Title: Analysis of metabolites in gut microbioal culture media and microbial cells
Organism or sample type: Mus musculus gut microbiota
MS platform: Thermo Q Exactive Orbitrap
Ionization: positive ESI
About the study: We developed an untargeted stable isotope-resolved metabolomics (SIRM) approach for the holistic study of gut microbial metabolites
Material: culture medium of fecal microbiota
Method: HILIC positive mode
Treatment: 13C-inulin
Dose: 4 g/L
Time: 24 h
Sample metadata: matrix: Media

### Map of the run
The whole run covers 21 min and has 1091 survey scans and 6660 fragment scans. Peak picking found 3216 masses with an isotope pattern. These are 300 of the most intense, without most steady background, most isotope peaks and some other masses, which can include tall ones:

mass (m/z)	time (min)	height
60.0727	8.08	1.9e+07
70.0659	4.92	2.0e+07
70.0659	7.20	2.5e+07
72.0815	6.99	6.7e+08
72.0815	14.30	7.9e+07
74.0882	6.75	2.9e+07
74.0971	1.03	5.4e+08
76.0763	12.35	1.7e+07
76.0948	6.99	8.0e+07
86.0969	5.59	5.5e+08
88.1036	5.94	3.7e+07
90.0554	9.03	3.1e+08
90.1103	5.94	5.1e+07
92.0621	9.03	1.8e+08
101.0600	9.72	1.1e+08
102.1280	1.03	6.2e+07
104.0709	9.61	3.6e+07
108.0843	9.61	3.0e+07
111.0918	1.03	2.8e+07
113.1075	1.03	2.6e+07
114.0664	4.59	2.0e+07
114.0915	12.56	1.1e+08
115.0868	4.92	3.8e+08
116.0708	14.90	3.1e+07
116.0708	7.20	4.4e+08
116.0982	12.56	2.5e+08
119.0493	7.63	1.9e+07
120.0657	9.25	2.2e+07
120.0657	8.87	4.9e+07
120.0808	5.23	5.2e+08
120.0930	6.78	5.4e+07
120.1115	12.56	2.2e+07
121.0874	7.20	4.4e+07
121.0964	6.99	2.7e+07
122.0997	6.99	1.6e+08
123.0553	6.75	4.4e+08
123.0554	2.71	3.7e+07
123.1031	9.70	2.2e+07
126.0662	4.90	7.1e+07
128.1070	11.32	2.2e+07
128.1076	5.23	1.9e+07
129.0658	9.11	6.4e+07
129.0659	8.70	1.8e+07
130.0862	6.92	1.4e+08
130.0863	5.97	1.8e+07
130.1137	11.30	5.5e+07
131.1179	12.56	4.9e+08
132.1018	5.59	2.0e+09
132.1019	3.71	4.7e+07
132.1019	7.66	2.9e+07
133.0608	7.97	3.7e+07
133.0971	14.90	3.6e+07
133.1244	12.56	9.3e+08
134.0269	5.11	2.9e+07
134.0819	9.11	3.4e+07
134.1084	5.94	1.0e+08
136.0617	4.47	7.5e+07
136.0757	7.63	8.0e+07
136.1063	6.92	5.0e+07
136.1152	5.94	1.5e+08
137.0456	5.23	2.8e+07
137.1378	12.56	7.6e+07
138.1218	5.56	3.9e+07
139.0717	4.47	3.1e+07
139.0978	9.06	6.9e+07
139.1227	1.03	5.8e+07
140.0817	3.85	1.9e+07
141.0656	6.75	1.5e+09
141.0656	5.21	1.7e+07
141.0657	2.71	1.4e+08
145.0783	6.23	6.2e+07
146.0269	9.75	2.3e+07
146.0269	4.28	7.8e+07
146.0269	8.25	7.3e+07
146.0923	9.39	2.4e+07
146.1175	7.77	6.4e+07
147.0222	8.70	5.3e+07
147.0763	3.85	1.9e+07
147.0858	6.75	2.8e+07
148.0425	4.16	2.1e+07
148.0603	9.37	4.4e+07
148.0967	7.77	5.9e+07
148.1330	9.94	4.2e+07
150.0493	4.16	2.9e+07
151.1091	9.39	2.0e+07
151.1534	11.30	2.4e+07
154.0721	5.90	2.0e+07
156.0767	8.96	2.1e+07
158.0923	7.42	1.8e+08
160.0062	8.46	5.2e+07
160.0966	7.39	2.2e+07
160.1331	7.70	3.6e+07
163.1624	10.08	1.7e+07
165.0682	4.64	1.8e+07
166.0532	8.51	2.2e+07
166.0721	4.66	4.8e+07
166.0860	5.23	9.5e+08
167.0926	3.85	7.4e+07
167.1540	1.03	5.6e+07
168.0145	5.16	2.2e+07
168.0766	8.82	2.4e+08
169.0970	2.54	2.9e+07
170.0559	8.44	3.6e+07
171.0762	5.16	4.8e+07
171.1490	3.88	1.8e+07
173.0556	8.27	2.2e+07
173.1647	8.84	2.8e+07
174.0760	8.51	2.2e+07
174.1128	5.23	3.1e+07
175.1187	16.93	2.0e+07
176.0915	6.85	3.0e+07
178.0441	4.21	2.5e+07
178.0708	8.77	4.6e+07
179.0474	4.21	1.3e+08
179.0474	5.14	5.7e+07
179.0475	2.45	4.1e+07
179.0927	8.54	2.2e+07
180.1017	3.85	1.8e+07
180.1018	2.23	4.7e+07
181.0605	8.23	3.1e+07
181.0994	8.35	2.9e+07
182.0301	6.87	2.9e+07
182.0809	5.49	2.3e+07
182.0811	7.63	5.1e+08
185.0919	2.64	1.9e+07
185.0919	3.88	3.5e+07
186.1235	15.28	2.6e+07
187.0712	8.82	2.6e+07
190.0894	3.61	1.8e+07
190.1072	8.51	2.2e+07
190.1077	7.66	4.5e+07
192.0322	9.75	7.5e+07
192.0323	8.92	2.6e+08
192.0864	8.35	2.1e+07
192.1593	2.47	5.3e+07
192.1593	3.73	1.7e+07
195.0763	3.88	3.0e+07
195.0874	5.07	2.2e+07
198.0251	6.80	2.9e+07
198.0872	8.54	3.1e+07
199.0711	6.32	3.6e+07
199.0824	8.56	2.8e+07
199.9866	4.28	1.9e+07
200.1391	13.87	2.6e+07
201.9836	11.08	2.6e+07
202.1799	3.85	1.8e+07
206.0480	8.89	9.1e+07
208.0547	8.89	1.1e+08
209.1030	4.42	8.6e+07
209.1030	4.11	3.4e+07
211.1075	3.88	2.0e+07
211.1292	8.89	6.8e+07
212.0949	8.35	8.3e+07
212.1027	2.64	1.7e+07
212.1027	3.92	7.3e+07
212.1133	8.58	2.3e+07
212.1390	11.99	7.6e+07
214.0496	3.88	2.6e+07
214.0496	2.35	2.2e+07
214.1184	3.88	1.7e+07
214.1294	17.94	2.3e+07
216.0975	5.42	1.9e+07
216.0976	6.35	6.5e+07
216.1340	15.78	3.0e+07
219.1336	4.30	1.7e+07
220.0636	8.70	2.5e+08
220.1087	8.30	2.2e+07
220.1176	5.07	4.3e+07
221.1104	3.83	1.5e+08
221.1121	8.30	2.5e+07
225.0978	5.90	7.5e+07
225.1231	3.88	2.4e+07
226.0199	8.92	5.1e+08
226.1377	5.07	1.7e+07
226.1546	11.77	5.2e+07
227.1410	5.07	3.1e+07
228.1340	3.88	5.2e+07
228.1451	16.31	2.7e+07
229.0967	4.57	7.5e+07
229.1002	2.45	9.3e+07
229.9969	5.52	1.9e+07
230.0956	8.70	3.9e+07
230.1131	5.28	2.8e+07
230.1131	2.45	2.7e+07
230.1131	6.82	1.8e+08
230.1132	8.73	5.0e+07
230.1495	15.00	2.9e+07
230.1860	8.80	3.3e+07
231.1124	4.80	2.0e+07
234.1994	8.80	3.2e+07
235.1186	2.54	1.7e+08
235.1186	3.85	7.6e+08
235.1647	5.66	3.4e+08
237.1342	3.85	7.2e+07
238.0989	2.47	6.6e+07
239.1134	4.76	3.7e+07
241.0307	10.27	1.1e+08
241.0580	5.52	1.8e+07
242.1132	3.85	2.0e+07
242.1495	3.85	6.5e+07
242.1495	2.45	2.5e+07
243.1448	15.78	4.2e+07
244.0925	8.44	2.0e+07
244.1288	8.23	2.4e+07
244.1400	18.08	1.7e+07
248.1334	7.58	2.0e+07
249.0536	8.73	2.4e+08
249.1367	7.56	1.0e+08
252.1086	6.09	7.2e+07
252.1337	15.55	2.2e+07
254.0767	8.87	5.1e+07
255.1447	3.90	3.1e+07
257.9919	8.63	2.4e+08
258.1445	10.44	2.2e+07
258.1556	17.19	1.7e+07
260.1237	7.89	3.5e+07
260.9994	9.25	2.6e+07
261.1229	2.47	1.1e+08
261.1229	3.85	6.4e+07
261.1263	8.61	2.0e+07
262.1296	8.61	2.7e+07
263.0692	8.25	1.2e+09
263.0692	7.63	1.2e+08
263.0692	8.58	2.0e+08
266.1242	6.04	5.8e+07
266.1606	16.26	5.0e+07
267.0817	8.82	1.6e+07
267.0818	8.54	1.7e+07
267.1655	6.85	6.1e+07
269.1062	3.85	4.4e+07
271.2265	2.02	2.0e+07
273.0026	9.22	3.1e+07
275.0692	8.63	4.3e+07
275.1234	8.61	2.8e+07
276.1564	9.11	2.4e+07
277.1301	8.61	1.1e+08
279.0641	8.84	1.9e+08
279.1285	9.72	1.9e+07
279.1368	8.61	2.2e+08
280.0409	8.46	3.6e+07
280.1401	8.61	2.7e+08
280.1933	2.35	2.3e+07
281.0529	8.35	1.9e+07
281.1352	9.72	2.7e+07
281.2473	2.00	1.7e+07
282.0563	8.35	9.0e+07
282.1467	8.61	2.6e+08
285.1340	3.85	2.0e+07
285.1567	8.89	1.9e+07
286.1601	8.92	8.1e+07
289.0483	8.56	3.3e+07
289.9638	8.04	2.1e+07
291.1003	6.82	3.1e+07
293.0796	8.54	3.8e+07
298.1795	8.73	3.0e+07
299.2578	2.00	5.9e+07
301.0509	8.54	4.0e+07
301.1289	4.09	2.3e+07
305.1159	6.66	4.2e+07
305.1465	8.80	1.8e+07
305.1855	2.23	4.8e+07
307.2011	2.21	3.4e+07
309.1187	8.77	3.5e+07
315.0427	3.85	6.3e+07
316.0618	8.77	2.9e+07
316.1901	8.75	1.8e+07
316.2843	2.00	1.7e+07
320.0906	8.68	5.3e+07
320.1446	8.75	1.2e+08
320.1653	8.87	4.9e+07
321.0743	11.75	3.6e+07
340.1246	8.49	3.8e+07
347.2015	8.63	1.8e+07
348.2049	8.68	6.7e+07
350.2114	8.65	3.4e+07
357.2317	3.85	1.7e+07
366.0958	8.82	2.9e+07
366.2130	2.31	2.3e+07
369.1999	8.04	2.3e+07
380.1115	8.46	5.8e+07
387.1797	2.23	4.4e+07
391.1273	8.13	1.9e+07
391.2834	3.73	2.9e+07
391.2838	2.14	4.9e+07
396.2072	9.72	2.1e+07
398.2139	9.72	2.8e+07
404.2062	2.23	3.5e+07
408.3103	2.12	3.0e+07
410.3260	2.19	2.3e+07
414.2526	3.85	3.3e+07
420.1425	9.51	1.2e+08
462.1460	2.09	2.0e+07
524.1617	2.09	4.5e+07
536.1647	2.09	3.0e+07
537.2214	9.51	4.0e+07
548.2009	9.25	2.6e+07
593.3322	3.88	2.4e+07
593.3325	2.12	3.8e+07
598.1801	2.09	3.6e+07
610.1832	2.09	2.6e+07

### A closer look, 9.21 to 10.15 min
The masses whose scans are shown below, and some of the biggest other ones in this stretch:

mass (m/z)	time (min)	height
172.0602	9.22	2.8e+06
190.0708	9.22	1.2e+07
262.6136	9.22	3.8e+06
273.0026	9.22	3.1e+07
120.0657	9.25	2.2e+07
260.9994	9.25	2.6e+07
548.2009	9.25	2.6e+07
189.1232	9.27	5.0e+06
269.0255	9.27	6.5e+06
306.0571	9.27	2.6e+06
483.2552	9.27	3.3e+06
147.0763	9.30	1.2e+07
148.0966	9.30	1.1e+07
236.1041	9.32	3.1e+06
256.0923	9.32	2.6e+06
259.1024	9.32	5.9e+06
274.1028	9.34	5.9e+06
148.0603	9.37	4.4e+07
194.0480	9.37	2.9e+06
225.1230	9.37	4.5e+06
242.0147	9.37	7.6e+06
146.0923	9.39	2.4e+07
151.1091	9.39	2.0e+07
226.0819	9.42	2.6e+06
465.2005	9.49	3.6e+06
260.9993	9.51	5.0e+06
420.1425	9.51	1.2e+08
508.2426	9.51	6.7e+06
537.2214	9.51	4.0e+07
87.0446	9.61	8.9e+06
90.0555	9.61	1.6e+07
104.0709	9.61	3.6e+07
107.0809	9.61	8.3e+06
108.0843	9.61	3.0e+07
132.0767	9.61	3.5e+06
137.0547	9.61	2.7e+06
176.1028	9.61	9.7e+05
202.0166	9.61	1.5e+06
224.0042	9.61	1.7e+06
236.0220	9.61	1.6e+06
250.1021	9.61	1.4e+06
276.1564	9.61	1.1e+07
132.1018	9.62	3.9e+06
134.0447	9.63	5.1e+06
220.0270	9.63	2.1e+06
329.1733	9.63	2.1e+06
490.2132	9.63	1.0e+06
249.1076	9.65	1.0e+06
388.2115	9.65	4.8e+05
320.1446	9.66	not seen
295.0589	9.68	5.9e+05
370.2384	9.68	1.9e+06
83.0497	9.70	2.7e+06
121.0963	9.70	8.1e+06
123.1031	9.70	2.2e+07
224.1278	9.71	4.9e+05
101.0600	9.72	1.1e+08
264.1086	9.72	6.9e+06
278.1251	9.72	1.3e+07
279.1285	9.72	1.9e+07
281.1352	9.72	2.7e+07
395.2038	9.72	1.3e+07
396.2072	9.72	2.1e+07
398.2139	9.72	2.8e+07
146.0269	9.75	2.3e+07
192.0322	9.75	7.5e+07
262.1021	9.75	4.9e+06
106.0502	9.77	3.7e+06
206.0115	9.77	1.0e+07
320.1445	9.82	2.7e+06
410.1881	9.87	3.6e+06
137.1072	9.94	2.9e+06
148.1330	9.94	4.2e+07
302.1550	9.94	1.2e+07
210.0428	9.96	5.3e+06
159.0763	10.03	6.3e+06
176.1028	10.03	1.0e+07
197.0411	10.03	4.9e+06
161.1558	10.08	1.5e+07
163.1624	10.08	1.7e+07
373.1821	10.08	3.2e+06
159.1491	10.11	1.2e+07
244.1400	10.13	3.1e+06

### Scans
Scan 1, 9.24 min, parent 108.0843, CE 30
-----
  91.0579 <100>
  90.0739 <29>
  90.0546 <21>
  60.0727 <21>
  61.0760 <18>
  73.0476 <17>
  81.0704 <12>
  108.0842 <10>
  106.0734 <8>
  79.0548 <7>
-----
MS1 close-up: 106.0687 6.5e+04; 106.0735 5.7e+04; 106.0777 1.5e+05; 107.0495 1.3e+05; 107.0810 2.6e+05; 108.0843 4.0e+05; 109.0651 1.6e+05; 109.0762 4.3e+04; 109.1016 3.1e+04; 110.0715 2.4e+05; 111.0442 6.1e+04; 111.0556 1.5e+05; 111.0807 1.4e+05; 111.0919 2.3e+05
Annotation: Neutral losses: NH3 to 91.0579, H2O to 90.0739, H2O + NH3 to 73.0476.

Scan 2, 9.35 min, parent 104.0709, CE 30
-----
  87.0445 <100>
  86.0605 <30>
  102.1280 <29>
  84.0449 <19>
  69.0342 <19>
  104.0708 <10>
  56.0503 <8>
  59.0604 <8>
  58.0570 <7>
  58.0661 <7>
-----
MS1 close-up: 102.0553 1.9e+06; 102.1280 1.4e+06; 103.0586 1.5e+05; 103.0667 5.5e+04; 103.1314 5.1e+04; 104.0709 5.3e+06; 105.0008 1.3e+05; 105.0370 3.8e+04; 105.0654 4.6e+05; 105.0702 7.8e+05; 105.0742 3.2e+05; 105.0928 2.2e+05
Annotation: C4H10NO2+; most likely C4H9NO2 as [M+H]+. No structure assigned. Estimated probability 0.94.
Fragment ions: 104.0708 = C4H10NO2+ precursor; 87.0445 = C4H7O2+; 86.0605 = C4H8NO+; 69.0342 = C4H5O+; 58.0661 = C3H8N+; 56.0503 = C3H6N+
Candidates for C4H9NO2 [M+H]+, with the chance of each: gamma-Aminobutyric acid, NCCCC(=O)O: 0.35; none of these: 0.65

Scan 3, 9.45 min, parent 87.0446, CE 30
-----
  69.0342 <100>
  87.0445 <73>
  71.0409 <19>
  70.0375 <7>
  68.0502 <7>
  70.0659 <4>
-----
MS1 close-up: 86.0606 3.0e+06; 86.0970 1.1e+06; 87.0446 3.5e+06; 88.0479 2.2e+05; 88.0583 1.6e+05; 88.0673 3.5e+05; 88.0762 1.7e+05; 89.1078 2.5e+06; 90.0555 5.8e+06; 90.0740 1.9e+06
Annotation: Elutes with scan 2, and together they fit one molecule, C4H9NO2, as [M+H]+ there and [M+H-NH3]+ here. Going by this scan only: Neutral losses: H2O to 69.0342. Low-mass fragments fit 69.0342 C4H5O+.

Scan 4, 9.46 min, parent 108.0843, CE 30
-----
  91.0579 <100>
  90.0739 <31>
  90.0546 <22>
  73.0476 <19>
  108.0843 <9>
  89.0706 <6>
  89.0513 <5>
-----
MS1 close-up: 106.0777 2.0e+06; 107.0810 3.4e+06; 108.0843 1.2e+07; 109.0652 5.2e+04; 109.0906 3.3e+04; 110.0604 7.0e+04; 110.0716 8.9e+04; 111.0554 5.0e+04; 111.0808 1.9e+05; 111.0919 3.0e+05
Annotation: Neutral losses: NH3 to 91.0579, H2O to 90.0739, H2O + NH3 to 73.0476.

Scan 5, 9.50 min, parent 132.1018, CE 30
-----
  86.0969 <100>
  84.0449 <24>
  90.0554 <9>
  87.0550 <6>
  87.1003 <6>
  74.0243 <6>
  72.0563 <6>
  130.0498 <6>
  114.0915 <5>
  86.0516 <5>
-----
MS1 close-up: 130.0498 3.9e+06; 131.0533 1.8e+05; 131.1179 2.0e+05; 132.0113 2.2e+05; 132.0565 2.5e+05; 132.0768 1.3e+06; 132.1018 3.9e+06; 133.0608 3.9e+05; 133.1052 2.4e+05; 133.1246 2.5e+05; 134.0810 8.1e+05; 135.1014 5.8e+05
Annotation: C6H14NO2+; most likely C6H13NO2 as [M+H]+. No structure assigned. Estimated probability 0.95. Class: Carboxylic acids and derivatives.
Fragment ions: 114.0915 = C6H12NO+; 90.0554 = C3H8NO2+; 86.0969 = C5H12N+; 84.0449 = C4H6NO+; 74.0243 = C2H4NO2+
Candidates for C6H13NO2 [M+H]+, with the chance of each: Leucine, CC(C)CC(N)C(=O)O: 0.31; Isoleucine, CCC(C)C(N)C(=O)O: 0.05; none of these: 0.64

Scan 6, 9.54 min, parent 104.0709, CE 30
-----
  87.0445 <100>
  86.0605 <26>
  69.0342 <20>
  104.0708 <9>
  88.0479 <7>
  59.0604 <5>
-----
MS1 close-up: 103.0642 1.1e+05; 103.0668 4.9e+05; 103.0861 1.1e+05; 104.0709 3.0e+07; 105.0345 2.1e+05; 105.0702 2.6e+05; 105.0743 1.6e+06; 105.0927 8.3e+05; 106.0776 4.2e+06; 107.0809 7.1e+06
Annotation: C4H10NO2+; most likely C4H9NO2 as [M+H]+. No structure assigned. Estimated probability 0.96.
Fragment ions: 104.0708 = C4H10NO2+ precursor; 87.0445 = C4H7O2+; 86.0605 = C4H8NO+; 69.0342 = C4H5O+
Candidates for C4H9NO2 [M+H]+, with the chance of each: gamma-Aminobutyric acid, NCCCC(=O)O: 0.36; none of these: 0.64

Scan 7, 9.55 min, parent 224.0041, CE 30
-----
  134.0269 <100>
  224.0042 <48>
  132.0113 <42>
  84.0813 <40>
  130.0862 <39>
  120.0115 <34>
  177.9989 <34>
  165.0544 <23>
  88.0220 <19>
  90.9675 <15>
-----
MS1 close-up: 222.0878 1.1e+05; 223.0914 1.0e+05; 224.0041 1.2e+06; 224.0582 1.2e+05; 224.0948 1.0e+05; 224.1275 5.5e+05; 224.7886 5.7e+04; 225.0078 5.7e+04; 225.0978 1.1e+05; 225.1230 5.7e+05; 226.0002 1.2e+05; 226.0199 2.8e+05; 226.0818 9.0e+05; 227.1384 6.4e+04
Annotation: C6H10NO4S2+; most likely C6H9NO4S2 as [M+H]+. No structure assigned. Estimated probability 0.84.
Fragment ions: 224.0042 = C6H10NO4S2+ precursor; 177.9989 = C5H8NO2S2+; 134.0269 = C4H8NO2S+; 132.0113 = C4H6NO2S+; 120.0115 = C3H6NO2S+; 90.9675 = C2H3S2+; 88.0220 = C3H6NS+; 84.0813 = C5H10N+
Candidates for C6H11NO5S2 [M+H-H2O]+, with the chance of each: 3-Mercaptolactate-cysteine disulfide, NC(CSSCC(O)C(=O)O)C(=O)O: 0.14; none of these: 0.86

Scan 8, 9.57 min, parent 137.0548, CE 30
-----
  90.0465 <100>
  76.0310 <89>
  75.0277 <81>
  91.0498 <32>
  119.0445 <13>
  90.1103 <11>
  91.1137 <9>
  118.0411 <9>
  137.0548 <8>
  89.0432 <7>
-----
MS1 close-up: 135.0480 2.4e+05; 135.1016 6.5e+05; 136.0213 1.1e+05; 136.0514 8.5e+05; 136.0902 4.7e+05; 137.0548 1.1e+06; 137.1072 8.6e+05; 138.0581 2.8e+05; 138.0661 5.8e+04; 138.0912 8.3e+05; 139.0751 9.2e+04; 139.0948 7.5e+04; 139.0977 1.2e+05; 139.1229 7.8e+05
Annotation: Neutral losses: H2O to 119.0445.

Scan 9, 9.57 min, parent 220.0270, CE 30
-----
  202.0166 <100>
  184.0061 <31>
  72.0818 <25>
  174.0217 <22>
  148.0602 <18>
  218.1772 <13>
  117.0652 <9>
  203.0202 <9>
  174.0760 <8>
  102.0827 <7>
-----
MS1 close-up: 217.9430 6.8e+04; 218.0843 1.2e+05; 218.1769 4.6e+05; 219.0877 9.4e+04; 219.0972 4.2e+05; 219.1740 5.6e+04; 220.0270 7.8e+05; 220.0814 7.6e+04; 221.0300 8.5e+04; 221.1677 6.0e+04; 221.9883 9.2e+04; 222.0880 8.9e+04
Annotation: The ion is C7H10NO5S+. Estimated probability 0.98.
Fragment ions: 202.0166 = C7H8NO4S+; 184.0061 = C7H6NO3S+; 174.0217 = C6H8NO3S+; 148.0602 = C5H10NO4+; 72.0818 = C4H10N+
Candidates for C7H9NO5S [M+H]+, with the chance of each: O=C(O)CC1SCC(C(=O)O)NC1=O (in silico): 0.09; O=C(O)C=CC(=O)NC(CS)C(=O)O (in silico): 0.04; none of these: 0.87

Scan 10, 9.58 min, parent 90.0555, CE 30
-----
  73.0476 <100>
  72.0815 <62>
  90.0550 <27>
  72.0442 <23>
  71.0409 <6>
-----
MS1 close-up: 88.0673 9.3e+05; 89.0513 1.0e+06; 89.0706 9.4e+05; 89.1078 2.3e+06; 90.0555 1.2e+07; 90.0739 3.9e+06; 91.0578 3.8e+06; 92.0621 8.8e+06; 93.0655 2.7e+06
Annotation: Neutral losses: H2O to 72.0442. Low-mass fragments fit 72.0442 C3H6NO+.

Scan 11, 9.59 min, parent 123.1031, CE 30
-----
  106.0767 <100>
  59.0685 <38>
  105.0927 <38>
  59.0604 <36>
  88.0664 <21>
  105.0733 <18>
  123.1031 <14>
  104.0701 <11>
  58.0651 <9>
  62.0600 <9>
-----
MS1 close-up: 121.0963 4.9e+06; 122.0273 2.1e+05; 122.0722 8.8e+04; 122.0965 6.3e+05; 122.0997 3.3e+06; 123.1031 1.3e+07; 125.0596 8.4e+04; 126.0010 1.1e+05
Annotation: Neutral losses: NH3 to 106.0767, H2O to 105.0927, H2O + NH3 to 88.0664. Low-mass fragments fit 58.0651 C3H8N+.

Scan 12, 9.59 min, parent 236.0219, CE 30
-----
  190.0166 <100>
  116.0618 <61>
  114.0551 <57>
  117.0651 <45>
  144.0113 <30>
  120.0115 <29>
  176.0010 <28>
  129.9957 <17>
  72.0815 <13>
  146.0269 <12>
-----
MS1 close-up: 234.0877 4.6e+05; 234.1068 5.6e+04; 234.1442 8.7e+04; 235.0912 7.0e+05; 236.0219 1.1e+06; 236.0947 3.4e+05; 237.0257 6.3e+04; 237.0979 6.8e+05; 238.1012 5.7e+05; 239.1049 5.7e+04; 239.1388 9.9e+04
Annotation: C7H10NO6S+; most likely C7H9NO6S as [M+H]+. No structure assigned. Estimated probability 0.98.
Fragment ions: 190.0166 = C6H8NO4S+; 176.0010 = C5H6NO4S+; 146.0269 = C5H8NO2S+; 144.0113 = C5H6NO2S+; 129.9957 = C4H4NO2S+; 120.0115 = C3H6NO2S+; 114.0551 = C5H8NO2+; 72.0815 = C4H10N+

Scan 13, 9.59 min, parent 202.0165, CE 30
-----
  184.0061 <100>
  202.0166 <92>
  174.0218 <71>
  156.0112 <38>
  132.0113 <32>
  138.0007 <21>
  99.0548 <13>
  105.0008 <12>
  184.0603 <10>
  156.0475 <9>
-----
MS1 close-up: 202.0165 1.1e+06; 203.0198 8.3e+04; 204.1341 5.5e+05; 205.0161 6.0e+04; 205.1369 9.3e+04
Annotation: Elutes with scan 9, which has this ion among its fragments, so it may be a piece broken off in the ion source. Without that clue: Tentative composition C7H8NO4S+. Estimated probability 0.86.
Fragment ions: 202.0166 = C7H8NO4S+ precursor; 184.0061 = C7H6NO3S+; 174.0218 = C6H8NO3S+; 156.0112 = C6H6NO2S+; 138.0007 = C6H4NOS+; 132.0113 = C4H6NO2S+; 105.0008 = C3H5O2S+

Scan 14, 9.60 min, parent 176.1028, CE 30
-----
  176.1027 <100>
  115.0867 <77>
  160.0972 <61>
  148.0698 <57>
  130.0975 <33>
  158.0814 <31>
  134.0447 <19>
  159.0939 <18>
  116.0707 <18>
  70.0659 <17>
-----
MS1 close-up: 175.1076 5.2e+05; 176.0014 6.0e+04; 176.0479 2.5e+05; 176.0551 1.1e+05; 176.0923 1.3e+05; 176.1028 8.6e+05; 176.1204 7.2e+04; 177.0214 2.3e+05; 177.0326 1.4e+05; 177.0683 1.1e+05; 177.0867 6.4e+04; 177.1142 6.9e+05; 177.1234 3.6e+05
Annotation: C6H14N3O3+; most likely C6H13N3O3 as [M+H]+. No structure assigned.

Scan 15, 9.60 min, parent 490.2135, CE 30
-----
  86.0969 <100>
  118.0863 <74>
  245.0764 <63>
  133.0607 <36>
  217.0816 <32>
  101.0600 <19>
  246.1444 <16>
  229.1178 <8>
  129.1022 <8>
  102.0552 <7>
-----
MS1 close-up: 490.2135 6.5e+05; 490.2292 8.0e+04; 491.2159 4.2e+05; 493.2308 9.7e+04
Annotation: Likely magnesium adduct ion: MgC18H34N4O10+. Estimated probability 0.54.

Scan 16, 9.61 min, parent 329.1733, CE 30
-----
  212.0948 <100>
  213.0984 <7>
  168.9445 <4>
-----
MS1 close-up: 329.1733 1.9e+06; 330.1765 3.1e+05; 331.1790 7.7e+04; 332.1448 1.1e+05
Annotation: Ranked ion formulas (unconfirmed): C14H26N4O3P+ 0.30.

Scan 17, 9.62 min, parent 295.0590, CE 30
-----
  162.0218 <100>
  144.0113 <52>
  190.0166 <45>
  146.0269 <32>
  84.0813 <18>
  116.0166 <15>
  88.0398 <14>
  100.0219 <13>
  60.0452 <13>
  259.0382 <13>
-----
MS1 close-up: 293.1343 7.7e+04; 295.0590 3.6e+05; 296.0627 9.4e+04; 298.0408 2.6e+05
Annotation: Neutral losses: 2 H2O to 259.0382. Low-mass fragments fit 88.0398 C3H6NO2+, 84.0813 C5H10N+. Possible markers: 84.0813 (lysine or pipecolate immonium).

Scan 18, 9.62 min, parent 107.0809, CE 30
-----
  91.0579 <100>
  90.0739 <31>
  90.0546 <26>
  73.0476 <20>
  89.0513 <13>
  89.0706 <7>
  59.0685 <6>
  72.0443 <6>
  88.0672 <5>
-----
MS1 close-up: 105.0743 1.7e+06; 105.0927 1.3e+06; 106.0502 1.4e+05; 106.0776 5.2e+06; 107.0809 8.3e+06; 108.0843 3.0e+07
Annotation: Neutral losses: NH3 to 90.0546. Low-mass fragments fit 90.0546 C3H8NO2+, 89.0706 C3H9N2O+.

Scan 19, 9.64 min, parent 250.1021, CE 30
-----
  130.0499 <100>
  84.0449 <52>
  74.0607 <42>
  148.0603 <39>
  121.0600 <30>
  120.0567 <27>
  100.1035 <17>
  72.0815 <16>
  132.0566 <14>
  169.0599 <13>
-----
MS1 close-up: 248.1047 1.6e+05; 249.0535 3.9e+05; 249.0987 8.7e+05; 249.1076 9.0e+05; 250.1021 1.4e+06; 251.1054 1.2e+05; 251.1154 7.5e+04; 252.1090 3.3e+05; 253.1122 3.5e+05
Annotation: Neutral losses: C5H7NO3 to 121.0600. Low-mass fragments fit 130.0499 C5H8NO3+, 84.0449 C4H6NO+, 74.0607 C3H8NO+, 72.0815 C4H10N+. Possible markers: 84.0449 (glutamate or glutamine fragment).

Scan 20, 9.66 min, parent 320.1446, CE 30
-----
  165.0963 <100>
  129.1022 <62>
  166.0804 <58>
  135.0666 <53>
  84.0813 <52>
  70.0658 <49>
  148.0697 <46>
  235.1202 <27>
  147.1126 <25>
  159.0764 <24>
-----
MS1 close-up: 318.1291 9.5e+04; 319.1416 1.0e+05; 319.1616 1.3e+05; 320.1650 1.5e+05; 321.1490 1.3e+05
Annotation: Tentative composition C12H22N3O7+. This ion alone may not settle the call.

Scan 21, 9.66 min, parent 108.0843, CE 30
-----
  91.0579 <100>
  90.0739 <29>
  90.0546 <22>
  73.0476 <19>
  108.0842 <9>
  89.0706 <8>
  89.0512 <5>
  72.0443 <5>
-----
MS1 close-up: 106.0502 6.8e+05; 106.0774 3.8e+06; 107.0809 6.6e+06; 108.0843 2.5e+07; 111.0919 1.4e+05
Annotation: Neutral losses: NH3 to 91.0579, H2O to 90.0739, H2O + NH3 to 73.0476.

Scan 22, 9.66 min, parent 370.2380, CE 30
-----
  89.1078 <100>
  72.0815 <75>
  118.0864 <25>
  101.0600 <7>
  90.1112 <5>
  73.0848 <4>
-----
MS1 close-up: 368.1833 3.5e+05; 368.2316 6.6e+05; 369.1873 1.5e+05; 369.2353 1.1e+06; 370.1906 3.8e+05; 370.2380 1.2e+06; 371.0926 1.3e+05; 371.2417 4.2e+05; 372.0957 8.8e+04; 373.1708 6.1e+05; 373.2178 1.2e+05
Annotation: Low-mass fragments fit 118.0864 C5H12NO2+, 101.0600 C5H9O2+, 89.1078 C4H13N2+, 72.0815 C4H10N+.

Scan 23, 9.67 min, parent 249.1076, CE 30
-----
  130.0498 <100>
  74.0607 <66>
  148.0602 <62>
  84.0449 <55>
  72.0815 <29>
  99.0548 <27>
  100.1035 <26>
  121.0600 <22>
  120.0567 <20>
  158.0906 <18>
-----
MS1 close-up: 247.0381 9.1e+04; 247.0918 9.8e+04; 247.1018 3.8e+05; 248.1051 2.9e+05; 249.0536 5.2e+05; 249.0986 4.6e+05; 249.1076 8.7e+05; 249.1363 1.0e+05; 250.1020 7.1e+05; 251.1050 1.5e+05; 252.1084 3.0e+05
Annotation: C9H17N2O6+; most likely C9H16N2O6 as [M+H]+. No structure assigned. Estimated probability 0.99. Class: Carboxylic acids and derivatives.
Fragment ions: 148.0602 = C5H10NO4+; 130.0498 = C5H8NO3+; 121.0600 = C3H9N2O3+; 120.0567 = C8H8O+•; 99.0548 = C4H7N2O+; 84.0449 = C4H6NO+; 74.0607 = C3H8NO+; 72.0815 = C4H10N+
Candidates for C9H16N2O6 [M+H]+, with the chance of each: Thr-Glu, CC(O)C(N)C(=O)NC(CCC(=O)O)C(=O)O: 0.14; none of these: 0.86

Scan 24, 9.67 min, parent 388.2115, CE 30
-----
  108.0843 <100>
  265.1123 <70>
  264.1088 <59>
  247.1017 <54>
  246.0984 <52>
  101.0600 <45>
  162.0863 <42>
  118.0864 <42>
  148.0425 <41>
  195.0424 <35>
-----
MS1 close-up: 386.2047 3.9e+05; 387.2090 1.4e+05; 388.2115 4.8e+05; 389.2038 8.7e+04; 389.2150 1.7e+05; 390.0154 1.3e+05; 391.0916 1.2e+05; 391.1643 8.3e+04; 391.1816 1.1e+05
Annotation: Tentative composition C22H30NO5+. The call may need more than this one scan. Much of the strong signal is not assigned to this ion.

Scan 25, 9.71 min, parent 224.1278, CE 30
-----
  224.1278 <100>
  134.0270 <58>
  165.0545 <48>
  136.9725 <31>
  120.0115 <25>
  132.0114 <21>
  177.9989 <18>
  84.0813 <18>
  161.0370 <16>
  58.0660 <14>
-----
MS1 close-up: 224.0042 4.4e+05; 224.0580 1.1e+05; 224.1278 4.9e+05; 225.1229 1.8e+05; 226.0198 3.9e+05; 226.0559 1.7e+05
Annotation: Tentative composition C12H18NO3+. The spectrum may be mixed.

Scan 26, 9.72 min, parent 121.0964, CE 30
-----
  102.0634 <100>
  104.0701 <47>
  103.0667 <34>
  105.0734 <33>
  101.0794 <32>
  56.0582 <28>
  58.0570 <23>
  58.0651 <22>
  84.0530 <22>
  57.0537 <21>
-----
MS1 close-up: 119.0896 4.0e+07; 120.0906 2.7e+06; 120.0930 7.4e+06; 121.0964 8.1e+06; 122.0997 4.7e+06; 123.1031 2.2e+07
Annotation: Neutral losses: NH3 to 104.0701. Low-mass fragments fit 58.0651 C3H8N+.

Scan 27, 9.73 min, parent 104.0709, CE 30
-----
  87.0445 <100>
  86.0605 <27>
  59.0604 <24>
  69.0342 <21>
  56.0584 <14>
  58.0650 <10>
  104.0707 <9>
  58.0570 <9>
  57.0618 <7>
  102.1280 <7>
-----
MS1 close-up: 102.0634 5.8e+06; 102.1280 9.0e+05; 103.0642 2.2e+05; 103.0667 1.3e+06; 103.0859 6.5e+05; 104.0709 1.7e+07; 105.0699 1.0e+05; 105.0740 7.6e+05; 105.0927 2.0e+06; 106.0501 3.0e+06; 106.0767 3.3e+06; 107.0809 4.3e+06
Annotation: C4H10NO2+; most likely C4H9NO2 as [M+H]+. No structure assigned. Estimated probability 0.97.
Fragment ions: 104.0707 = C4H10NO2+ precursor; 87.0445 = C4H7O2+; 86.0605 = C4H8NO+; 69.0342 = C4H5O+; 58.0650 = C3H8N+
Candidates for C4H9NO2 [M+H]+, with the chance of each: gamma-Aminobutyric acid, NCCCC(=O)O: 0.36; none of these: 0.64

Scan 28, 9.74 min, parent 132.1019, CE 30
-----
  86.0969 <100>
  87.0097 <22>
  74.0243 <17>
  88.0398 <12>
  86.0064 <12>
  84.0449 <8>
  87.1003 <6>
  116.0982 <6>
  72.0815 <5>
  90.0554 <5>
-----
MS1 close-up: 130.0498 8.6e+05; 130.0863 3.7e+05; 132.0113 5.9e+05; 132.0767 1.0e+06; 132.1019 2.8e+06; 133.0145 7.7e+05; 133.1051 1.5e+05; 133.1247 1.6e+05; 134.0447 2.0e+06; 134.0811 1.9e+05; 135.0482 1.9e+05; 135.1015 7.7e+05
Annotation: The ion is C6H14NO2+. Estimated probability 1.00.
Fragment ions: 90.0554 = C3H8NO2+; 88.0398 = C3H6NO2+; 86.0969 = C5H12N+; 84.0449 = C4H6NO+; 74.0243 = C2H4NO2+; 72.0815 = C4H10N+
Candidates for C6H13NO2 [M+H]+, with the chance of each: Isoleucine, CCC(C)C(N)C(=O)O: 0.07; Leucine, CC(C)CC(N)C(=O)O: 0.05; 2-(propylamino)propanoic acid, CCCNC(C)C(=O)O: 0.04; none of these: 0.84

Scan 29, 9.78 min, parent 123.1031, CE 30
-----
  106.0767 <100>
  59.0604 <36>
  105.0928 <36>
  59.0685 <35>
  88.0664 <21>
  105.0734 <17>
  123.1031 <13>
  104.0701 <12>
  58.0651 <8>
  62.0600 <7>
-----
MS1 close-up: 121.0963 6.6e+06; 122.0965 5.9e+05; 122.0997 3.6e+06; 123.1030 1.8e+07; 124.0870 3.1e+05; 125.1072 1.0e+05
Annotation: Neutral losses: NH3 to 106.0767, H2O to 105.0928, H2O + NH3 to 88.0664. Low-mass fragments fit 58.0651 C3H8N+.

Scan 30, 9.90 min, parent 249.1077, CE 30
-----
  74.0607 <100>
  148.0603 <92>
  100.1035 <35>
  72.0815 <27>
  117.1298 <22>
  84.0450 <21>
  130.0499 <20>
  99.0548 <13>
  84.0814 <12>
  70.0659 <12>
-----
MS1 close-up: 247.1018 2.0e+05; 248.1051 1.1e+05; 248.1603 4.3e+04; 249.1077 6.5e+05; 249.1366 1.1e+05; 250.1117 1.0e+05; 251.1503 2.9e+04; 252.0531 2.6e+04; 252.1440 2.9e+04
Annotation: The ion is C9H17N2O6+. Estimated probability 1.00. Class: Carboxylic acids and derivatives.
Fragment ions: 148.0603 = C5H10NO4+; 130.0499 = C5H8NO3+; 99.0548 = C4H7N2O+; 84.0814 = C5H10N+; 84.0450 = C4H6NO+; 74.0607 = C3H8NO+; 72.0815 = C4H10N+; 70.0659 = C4H8N+

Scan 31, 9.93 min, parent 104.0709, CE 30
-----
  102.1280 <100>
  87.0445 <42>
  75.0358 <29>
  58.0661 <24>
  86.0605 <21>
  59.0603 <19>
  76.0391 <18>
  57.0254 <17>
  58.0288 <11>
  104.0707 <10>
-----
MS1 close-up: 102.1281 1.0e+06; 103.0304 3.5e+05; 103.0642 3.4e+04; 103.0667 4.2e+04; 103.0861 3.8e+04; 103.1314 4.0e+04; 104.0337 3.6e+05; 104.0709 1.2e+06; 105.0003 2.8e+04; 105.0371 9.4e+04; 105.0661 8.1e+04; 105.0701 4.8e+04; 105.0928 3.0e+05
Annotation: The ion is C4H10NO2+. Much of the strong signal is not assigned to this ion.

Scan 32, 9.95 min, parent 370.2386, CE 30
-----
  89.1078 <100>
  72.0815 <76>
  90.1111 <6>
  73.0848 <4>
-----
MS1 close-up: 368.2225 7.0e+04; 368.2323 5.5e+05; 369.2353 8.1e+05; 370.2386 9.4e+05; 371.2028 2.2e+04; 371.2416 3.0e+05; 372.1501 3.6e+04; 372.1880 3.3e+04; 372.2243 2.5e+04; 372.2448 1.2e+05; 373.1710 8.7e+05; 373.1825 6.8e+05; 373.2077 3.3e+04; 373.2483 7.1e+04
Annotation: Low-mass fragments fit 89.1078 C4H13N2+, 72.0815 C4H10N+.

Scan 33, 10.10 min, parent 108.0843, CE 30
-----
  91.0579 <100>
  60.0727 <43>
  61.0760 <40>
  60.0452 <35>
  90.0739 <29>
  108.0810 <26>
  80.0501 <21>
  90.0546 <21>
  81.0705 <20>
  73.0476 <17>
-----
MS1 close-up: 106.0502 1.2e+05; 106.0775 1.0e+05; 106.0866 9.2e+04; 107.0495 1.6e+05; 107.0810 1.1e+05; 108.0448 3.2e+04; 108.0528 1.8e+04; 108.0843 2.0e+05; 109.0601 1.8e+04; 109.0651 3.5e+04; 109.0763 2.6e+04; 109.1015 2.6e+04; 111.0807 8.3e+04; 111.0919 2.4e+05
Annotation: Neutral losses: NH3 to 91.0579, H2O to 90.0739, H2O + NH3 to 73.0476.

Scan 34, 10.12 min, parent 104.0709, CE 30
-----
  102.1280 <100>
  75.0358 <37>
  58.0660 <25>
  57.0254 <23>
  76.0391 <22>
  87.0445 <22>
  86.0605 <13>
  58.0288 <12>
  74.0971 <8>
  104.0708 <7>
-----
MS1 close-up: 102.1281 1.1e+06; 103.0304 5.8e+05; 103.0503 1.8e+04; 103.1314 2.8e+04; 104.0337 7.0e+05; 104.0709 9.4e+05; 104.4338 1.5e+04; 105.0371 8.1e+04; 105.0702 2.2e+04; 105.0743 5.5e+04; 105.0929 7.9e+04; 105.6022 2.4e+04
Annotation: The ion is C4H10NO2+. Much of the strong signal is not assigned to this ion.

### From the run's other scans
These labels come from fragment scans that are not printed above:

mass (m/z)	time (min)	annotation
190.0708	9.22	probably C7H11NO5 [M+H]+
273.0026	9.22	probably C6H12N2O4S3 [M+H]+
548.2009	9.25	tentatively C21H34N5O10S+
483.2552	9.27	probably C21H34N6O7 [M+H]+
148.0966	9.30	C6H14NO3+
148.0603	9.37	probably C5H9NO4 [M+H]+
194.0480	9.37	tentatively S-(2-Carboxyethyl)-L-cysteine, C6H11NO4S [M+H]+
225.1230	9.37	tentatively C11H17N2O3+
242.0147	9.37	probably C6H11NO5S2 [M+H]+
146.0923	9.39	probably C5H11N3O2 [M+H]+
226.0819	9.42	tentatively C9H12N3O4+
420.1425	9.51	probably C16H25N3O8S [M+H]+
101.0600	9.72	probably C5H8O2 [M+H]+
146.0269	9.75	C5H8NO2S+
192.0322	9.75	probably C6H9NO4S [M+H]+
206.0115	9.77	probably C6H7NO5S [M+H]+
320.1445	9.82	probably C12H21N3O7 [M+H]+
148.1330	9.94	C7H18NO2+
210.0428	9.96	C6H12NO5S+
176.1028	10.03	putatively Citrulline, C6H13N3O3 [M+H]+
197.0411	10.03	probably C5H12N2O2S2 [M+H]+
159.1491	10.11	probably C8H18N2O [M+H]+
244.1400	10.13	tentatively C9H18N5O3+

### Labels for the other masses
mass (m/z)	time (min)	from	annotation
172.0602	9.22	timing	probably [M+H-H2O]+ of the molecule that gives 190.0708 (C7H11NO5)
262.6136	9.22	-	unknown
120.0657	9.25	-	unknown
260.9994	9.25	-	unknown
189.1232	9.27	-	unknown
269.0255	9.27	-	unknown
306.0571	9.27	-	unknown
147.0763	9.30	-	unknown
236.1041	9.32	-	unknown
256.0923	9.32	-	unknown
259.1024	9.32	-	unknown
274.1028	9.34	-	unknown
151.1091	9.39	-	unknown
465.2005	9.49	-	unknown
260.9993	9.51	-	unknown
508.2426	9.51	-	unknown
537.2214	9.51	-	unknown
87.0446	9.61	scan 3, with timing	probably [M+H-NH3]+ of the molecule that gives 104.0709 (C4H9NO2)
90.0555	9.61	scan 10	unknown
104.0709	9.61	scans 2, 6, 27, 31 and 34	probably C4H9NO2 [M+H]+
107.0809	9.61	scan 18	unknown
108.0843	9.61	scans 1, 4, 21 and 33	unknown
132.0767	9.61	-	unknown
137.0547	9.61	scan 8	unknown
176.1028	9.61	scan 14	probably C6H13N3O3 [M+H]+
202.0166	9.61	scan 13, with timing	C7H8NO4S+, probably an in-source fragment of the molecule that gives 220.0270 (C7H10NO5S+)
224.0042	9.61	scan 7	probably C6H9NO4S2 [M+H]+
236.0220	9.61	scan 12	probably C7H9NO6S [M+H]+
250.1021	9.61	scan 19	unknown
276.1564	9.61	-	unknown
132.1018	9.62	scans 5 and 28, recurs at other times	probably C6H13NO2 [M+H]+ (perhaps background, or a peak's tail)
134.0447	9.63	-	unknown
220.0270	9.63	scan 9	C7H10NO5S+
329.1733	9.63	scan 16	unknown
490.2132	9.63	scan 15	probably a magnesium adduct ion
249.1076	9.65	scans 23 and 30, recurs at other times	probably C9H16N2O6 [M+H]+ (perhaps background, or a peak's tail)
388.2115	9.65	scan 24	tentatively C22H30NO5+ (the spectrum may be mixed)
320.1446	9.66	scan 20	tentatively C12H22N3O7+ (not in the survey scan, so doubtful)
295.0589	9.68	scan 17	unknown
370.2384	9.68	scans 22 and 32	unknown
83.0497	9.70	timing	probably [M+H-H2O]+ of the molecule that gives 101.0600 (C5H8O2)
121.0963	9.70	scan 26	unknown
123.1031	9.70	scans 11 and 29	unknown
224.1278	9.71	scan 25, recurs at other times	tentatively C12H18NO3+ (the spectrum may be mixed) (perhaps background, or a peak's tail)
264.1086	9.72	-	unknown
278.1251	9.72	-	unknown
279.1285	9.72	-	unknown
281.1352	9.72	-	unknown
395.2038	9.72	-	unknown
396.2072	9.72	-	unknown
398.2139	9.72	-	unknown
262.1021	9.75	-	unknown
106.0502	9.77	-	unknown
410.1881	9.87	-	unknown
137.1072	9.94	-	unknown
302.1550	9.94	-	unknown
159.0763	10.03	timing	probably [M+H-NH3]+ of the molecule that gives 176.1028 (putatively Citrulline)
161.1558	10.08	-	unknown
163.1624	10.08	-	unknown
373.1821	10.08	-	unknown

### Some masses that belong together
- At 9.22 min, 2 masses probably come from one molecule, C7H11NO5: 190.0708 [M+H]+ and 172.0602 [M+H-H2O]+.
- At 9.61 min, 2 masses probably come from one molecule, C4H9NO2: 104.0709 [M+H]+ and 87.0446 [M+H-NH3]+.
- At 9.72 min, 2 masses probably come from one molecule, C5H8O2: 101.0600 [M+H]+ and 83.0497 [M+H-H2O]+.
- At 10.03 min, 2 masses probably come from one molecule, putatively Citrulline (C6H13N3O3): 176.1028 [M+H]+ and 159.0763 [M+H-NH3]+.